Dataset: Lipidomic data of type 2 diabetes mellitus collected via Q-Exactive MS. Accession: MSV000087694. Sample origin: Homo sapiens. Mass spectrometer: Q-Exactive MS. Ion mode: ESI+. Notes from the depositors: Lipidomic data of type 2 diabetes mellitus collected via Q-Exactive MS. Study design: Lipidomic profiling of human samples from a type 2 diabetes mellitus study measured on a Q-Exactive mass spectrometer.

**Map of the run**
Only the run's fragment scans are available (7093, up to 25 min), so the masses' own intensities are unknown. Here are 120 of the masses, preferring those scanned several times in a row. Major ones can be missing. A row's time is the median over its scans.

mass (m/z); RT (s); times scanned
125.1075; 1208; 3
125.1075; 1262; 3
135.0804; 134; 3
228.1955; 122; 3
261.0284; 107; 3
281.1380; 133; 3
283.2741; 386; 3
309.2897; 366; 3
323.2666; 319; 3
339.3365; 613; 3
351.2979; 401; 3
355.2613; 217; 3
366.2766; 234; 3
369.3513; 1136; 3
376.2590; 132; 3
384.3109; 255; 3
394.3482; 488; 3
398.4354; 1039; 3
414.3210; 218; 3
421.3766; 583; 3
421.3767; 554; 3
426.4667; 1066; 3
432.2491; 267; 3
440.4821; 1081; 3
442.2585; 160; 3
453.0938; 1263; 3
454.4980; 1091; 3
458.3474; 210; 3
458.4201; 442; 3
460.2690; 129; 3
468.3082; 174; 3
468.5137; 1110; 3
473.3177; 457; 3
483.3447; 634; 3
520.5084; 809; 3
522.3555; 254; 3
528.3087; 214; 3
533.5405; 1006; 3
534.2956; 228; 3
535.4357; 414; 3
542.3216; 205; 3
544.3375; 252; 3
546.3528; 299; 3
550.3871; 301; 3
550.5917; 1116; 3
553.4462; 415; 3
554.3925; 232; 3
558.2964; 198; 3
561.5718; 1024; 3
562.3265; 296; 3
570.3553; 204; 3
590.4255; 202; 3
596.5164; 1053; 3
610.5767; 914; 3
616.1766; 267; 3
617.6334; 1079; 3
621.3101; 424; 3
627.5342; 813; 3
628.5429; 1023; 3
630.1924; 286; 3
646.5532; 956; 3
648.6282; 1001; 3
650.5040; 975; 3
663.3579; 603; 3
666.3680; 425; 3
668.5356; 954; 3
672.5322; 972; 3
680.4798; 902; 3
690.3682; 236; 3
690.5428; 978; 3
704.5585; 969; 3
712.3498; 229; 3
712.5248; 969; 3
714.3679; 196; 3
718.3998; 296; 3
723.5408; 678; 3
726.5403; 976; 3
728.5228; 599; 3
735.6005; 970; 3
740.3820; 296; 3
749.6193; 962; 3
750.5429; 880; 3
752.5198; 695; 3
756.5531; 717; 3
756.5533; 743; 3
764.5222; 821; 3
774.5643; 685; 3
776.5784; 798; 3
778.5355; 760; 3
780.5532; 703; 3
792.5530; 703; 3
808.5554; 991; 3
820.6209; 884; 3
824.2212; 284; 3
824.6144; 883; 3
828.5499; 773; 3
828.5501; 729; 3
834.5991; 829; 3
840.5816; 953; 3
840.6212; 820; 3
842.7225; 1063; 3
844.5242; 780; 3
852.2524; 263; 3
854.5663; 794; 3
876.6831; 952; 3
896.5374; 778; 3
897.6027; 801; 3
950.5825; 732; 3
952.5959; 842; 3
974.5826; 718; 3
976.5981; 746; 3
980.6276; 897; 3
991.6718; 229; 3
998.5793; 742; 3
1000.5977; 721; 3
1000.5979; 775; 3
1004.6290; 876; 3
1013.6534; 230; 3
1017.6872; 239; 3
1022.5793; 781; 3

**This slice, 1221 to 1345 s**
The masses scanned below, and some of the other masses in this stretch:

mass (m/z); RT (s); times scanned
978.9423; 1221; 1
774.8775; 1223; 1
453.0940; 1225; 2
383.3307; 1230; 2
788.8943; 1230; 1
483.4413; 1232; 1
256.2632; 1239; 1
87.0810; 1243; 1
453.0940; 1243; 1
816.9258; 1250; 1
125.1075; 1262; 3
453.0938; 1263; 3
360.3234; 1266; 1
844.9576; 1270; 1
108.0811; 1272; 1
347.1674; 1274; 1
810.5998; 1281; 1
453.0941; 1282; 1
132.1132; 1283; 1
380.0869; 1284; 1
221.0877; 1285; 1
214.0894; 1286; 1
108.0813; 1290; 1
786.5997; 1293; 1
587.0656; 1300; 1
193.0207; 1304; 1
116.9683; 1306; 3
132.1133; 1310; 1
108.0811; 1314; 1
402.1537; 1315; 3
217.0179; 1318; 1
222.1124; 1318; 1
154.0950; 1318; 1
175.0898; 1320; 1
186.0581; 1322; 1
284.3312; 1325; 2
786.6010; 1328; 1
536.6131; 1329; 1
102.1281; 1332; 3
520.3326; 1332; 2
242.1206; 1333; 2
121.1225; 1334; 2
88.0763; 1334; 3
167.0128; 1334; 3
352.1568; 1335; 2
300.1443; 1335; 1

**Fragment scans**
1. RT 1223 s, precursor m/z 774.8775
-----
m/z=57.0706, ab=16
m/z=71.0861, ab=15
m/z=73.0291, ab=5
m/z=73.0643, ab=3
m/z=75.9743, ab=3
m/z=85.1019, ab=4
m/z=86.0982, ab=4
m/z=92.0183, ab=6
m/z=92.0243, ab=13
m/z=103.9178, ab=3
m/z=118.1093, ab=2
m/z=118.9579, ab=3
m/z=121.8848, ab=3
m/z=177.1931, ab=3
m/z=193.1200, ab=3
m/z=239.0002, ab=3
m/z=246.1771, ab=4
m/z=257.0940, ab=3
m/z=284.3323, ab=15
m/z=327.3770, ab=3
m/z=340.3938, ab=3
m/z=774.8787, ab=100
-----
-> Tentative composition C54H112N+.

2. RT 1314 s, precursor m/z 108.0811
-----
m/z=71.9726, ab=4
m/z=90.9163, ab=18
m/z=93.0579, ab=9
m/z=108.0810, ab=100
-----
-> The ion is C7H10N+. A better scan would help confirm this.

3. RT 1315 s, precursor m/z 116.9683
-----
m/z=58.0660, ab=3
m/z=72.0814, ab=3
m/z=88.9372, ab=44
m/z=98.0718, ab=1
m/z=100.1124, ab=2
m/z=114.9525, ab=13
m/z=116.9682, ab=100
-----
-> Reads as inorganic or metal-containing ion.

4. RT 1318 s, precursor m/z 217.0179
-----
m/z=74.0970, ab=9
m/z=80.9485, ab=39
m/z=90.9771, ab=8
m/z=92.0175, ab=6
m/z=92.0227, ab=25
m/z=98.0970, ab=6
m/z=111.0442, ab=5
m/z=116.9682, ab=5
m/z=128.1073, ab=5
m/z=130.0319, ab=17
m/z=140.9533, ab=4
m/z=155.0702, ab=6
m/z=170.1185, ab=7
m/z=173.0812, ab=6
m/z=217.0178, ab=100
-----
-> Reads as inorganic or metal-containing ion. A better scan would help confirm this.

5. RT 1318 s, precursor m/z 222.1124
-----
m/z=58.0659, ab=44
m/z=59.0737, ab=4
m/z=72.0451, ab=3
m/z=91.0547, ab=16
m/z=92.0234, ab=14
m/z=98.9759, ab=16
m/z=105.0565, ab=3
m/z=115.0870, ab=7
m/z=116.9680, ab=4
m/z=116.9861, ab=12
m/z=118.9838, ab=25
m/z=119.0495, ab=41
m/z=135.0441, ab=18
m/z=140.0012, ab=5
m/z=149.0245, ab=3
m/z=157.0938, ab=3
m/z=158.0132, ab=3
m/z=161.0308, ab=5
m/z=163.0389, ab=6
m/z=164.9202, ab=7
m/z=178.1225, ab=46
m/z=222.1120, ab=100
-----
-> Tentative composition C12H16NO3+.
Chance of each structure for C12H16NO3 [M]+: C[N+](C)(C)C(C(=O)O)C(=O)c1ccccc1 (in silico): 0.15 | something else: 0.85
Peak formulas, by exact mass: 222.1120: C12H16NO3+ (precursor) | 178.1225: C11H16NO+ loss of CO2 | 163.0389: C9H7O3+ loss of C3H9N | 149.0245: C8H5O3+ loss of C4H11N | 135.0441: C8H7O2+ loss of C4H9NO | 119.0495: C8H7O+ loss of C4H9NO2 | 91.0547: C7H7+ loss of C5H9NO3 | 72.0451: C3H6NO+ loss of C9H10O2 | 58.0659: C3H8N+ loss of C9H8O3

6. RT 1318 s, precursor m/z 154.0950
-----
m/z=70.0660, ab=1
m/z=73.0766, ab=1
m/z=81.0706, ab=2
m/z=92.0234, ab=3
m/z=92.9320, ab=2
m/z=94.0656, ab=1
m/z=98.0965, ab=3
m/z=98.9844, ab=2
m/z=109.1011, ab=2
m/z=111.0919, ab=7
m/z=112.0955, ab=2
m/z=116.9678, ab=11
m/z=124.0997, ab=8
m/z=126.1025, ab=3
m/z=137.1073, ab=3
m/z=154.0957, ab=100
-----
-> The ion is C5H13N3NaO+. Another ion of the same compound would help confirm this.

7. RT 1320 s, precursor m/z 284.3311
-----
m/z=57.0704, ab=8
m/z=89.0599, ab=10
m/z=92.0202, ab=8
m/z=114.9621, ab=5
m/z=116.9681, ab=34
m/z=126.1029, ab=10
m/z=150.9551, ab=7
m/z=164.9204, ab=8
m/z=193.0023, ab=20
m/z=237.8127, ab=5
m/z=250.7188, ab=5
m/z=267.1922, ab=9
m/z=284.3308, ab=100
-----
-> Tentative composition C19H42N+. A better scan would help confirm this.

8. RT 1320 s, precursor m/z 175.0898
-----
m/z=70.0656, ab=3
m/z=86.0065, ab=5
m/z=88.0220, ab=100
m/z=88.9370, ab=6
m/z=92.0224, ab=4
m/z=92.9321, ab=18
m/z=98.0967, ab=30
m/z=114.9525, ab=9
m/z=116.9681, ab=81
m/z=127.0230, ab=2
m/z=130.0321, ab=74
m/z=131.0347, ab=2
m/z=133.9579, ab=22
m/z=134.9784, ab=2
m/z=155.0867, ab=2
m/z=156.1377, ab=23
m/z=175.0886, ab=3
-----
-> C7H15N2OS+; most likely C7H14N2OS as [M+H]+. No structure assigned.
Chance of each structure for C7H14N2OS [M+H]+: N,N-dimethylmorpholine-4-carbothioamide, CN(C)C(=S)N1CCOCC1: 0.39 | something else: 0.61
Peak formulas, by exact mass: 175.0886: C7H15N2OS+ (precursor) | 130.0321: C5H8NOS+ loss of C2H7N | 98.0967: C6H12N+ loss of CH3NOS | 88.0220: C3H6NS+ loss of C4H9NO | 86.0065: C3H4NS+ loss of C4H11NO

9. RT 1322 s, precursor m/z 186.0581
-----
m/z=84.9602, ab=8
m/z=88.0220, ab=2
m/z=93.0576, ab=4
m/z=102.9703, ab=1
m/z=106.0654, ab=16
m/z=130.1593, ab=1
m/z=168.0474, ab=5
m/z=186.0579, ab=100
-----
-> Tentative composition C8H12NO2S+.
Peak formulas, by exact mass: 186.0579: C8H12NO2S+ (precursor) | 168.0474: C8H10NOS+ loss of H2O | 106.0654: C7H8N+ loss of CH4O2S | 93.0576: C6H7N+• | 88.0220: C3H6NS+ loss of C5H6O2

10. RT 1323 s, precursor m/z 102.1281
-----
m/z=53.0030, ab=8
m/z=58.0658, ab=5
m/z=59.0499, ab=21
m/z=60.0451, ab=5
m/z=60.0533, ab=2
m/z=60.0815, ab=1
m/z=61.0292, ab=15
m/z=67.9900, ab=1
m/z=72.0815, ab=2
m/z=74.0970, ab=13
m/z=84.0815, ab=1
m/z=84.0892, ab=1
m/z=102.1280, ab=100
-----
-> Tentative composition C6H16N+.

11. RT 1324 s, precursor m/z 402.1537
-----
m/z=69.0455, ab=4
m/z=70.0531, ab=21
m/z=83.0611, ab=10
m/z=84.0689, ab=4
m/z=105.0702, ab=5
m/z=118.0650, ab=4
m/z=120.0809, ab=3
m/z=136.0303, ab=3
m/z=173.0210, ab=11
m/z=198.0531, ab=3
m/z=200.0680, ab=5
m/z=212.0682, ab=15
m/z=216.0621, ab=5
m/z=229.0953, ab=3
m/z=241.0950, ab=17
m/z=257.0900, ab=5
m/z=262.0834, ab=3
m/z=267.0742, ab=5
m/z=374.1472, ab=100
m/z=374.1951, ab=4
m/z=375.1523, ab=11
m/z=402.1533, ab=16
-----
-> By mass alone: 105.0702 C8H9+, 83.0611 C4H7N2+.

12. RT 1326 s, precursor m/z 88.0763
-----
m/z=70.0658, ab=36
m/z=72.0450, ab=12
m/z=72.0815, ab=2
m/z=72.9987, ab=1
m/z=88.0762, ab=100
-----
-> C4H10NO+; most likely C4H9NO as [M+H]+. No structure assigned.
Peak formulas, by exact mass: 88.0762: C4H10NO+ (precursor) | 72.0450: C3H6NO+ loss of CH4 | 70.0658: C4H8N+ loss of H2O

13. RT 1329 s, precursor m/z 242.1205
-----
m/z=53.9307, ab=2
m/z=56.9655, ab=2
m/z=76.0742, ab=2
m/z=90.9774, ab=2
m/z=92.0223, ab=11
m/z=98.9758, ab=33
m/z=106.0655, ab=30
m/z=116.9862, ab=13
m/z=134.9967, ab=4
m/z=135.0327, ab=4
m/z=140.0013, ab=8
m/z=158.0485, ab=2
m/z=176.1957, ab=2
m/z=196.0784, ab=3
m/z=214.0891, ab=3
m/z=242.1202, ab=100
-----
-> Tentative composition C12H20NO2S+. The call may need more than this one scan.

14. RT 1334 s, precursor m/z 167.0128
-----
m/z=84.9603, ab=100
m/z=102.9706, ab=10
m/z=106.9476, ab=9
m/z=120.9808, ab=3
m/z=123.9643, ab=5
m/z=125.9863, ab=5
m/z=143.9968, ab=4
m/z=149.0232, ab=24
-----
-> Reads as inorganic or metal-containing ion.

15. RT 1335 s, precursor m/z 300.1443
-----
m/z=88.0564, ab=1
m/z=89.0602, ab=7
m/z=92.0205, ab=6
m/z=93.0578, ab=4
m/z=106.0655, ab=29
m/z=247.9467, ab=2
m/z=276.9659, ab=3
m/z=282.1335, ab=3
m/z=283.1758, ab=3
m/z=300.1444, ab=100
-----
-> Tentative formulas, best first: C14H22NO6+, score 0.90. If right, neutral C14H21NO6, [M+H]+. If C14H22NO6+: fragment formulas: 282.1335 C14H20NO5+, 106.0655 C7H8N+, 89.0602 C4H9O2+.

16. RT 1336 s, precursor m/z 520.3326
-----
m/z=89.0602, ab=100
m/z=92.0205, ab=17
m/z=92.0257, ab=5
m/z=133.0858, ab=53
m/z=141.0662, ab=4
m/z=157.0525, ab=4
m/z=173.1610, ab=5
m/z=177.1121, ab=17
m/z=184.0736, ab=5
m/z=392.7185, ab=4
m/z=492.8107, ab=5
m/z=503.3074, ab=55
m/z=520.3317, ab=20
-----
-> [M+NH4]+ of C22H46O12; best candidate, uncertain: undecaethylene glycol, OCCOCCOCCOCCOCCOCCOCCOCCOCCOCCOCCO. Class: Organooxygen compounds.
Chance of each structure for C22H46O12 [M+NH4]+: undecaethylene glycol, OCCOCCOCCOCCOCCOCCOCCOCCOCCOCCOCCO: 0.60 | something else: 0.40
Peak formulas, by exact mass: 520.3317: C22H50NO12+ (precursor) | 503.3074: C22H47O12+ loss of NH3 | 177.1121: C8H17O4+ | 133.0858: C6H13O3+ | 89.0602: C4H9O2+

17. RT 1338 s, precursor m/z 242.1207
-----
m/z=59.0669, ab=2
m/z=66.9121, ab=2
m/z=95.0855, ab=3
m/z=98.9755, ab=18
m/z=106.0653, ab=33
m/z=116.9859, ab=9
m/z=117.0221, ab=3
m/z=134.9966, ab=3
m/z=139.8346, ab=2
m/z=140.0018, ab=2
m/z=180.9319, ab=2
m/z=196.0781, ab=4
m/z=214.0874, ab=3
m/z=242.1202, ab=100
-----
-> Tentative composition C12H20NO2S+. The call may need more than this one scan.
Peak formulas, by exact mass: 242.1202: C12H20NO2S+ (precursor) | 106.0653: C7H8N+ loss of C5H12O2S | 95.0855: C7H11+ loss of C5H9NO2S

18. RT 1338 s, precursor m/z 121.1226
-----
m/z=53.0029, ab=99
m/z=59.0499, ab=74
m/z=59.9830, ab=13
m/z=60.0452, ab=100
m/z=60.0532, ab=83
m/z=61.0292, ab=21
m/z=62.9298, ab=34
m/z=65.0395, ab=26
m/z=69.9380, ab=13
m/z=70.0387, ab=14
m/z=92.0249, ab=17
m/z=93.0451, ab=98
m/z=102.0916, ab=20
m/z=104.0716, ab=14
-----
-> Unknown.

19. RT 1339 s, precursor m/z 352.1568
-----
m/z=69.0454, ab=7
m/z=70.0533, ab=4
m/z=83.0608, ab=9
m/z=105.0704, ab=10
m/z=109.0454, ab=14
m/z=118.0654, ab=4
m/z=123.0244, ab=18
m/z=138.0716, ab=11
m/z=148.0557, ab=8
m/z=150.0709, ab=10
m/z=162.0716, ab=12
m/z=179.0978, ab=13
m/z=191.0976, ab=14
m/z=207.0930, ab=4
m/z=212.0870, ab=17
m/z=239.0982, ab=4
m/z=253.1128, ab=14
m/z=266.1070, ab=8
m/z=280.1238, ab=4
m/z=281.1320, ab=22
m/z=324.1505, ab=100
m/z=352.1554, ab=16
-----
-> By mass alone: 105.0704 C8H9+, 83.0608 C4H7N2+, 69.0454 C3H5N2+.

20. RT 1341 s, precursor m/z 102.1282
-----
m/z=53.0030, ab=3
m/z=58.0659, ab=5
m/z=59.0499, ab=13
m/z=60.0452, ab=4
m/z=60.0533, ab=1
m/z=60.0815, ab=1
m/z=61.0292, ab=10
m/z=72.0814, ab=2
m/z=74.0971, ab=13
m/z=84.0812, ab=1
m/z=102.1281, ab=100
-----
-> Tentative composition C6H16N+.

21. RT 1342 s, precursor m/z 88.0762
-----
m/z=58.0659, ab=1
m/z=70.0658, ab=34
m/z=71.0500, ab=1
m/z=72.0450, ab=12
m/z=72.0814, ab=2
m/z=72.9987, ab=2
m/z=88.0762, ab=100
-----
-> C4H10NO+; most likely C4H9NO as [M+H]+. No structure assigned.
Peak formulas, by exact mass: 88.0762: C4H10NO+ (precursor) | 72.0450: C3H6NO+ loss of CH4 | 70.0658: C4H8N+ loss of H2O

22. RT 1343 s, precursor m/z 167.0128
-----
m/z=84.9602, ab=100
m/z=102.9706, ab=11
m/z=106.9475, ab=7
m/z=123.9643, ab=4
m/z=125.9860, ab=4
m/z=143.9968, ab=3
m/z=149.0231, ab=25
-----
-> Reads as inorganic or metal-containing ion.

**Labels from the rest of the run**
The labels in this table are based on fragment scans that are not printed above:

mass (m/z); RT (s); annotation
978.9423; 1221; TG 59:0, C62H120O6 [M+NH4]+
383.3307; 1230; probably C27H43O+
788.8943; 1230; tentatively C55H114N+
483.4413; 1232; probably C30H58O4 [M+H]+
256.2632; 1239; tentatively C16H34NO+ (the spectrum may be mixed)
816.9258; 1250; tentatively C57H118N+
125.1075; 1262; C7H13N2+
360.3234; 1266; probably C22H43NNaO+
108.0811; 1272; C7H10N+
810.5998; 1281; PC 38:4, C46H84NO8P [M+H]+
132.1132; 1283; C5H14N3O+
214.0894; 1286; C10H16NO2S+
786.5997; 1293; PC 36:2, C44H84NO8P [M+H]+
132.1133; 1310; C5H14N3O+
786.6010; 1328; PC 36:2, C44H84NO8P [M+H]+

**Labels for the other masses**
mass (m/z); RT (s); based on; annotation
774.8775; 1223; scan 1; tentatively C54H112N+
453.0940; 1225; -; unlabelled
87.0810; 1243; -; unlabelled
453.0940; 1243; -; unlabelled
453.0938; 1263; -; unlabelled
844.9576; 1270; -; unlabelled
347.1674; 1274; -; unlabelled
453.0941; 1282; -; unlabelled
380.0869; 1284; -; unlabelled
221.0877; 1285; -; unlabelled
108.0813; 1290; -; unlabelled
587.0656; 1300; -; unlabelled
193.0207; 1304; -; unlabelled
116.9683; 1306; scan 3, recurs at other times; probably an inorganic or metal-containing ion (perhaps background, or a peak's tail)
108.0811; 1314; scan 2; probably C7H10N+
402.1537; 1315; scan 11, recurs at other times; unlabelled (perhaps background, or a peak's tail)
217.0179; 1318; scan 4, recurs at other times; probably an inorganic or metal-containing ion (perhaps background, or a peak's tail)
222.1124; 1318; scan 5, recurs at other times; tentatively C12H16NO3+ (perhaps background, or a peak's tail)
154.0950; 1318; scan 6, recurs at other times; probably C5H13N3NaO+ (perhaps background, or a peak's tail)
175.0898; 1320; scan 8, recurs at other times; probably C7H14N2OS [M+H]+ (perhaps background, or a peak's tail)
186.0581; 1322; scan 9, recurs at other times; tentatively C8H12NO2S+ (perhaps background, or a peak's tail)
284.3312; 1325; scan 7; tentatively C19H42N+
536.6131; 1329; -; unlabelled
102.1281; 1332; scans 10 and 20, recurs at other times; tentatively C6H16N+ (perhaps background, or a peak's tail)
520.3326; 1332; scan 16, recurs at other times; tentatively undecaethylene glycol, C22H46O12 [M+NH4]+, usually a lab contaminant (perhaps background, or a peak's tail)
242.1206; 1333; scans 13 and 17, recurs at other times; tentatively C12H20NO2S+ (perhaps background, or a peak's tail)
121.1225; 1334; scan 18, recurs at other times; unlabelled (perhaps background, or a peak's tail)
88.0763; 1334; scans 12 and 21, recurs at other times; probably C4H9NO [M+H]+ (perhaps background, or a peak's tail)
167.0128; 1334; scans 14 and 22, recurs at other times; probably an inorganic or metal-containing ion (perhaps background, or a peak's tail)
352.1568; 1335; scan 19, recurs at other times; unlabelled (perhaps background, or a peak's tail)
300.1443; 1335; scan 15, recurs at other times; unlabelled (perhaps background, or a peak's tail)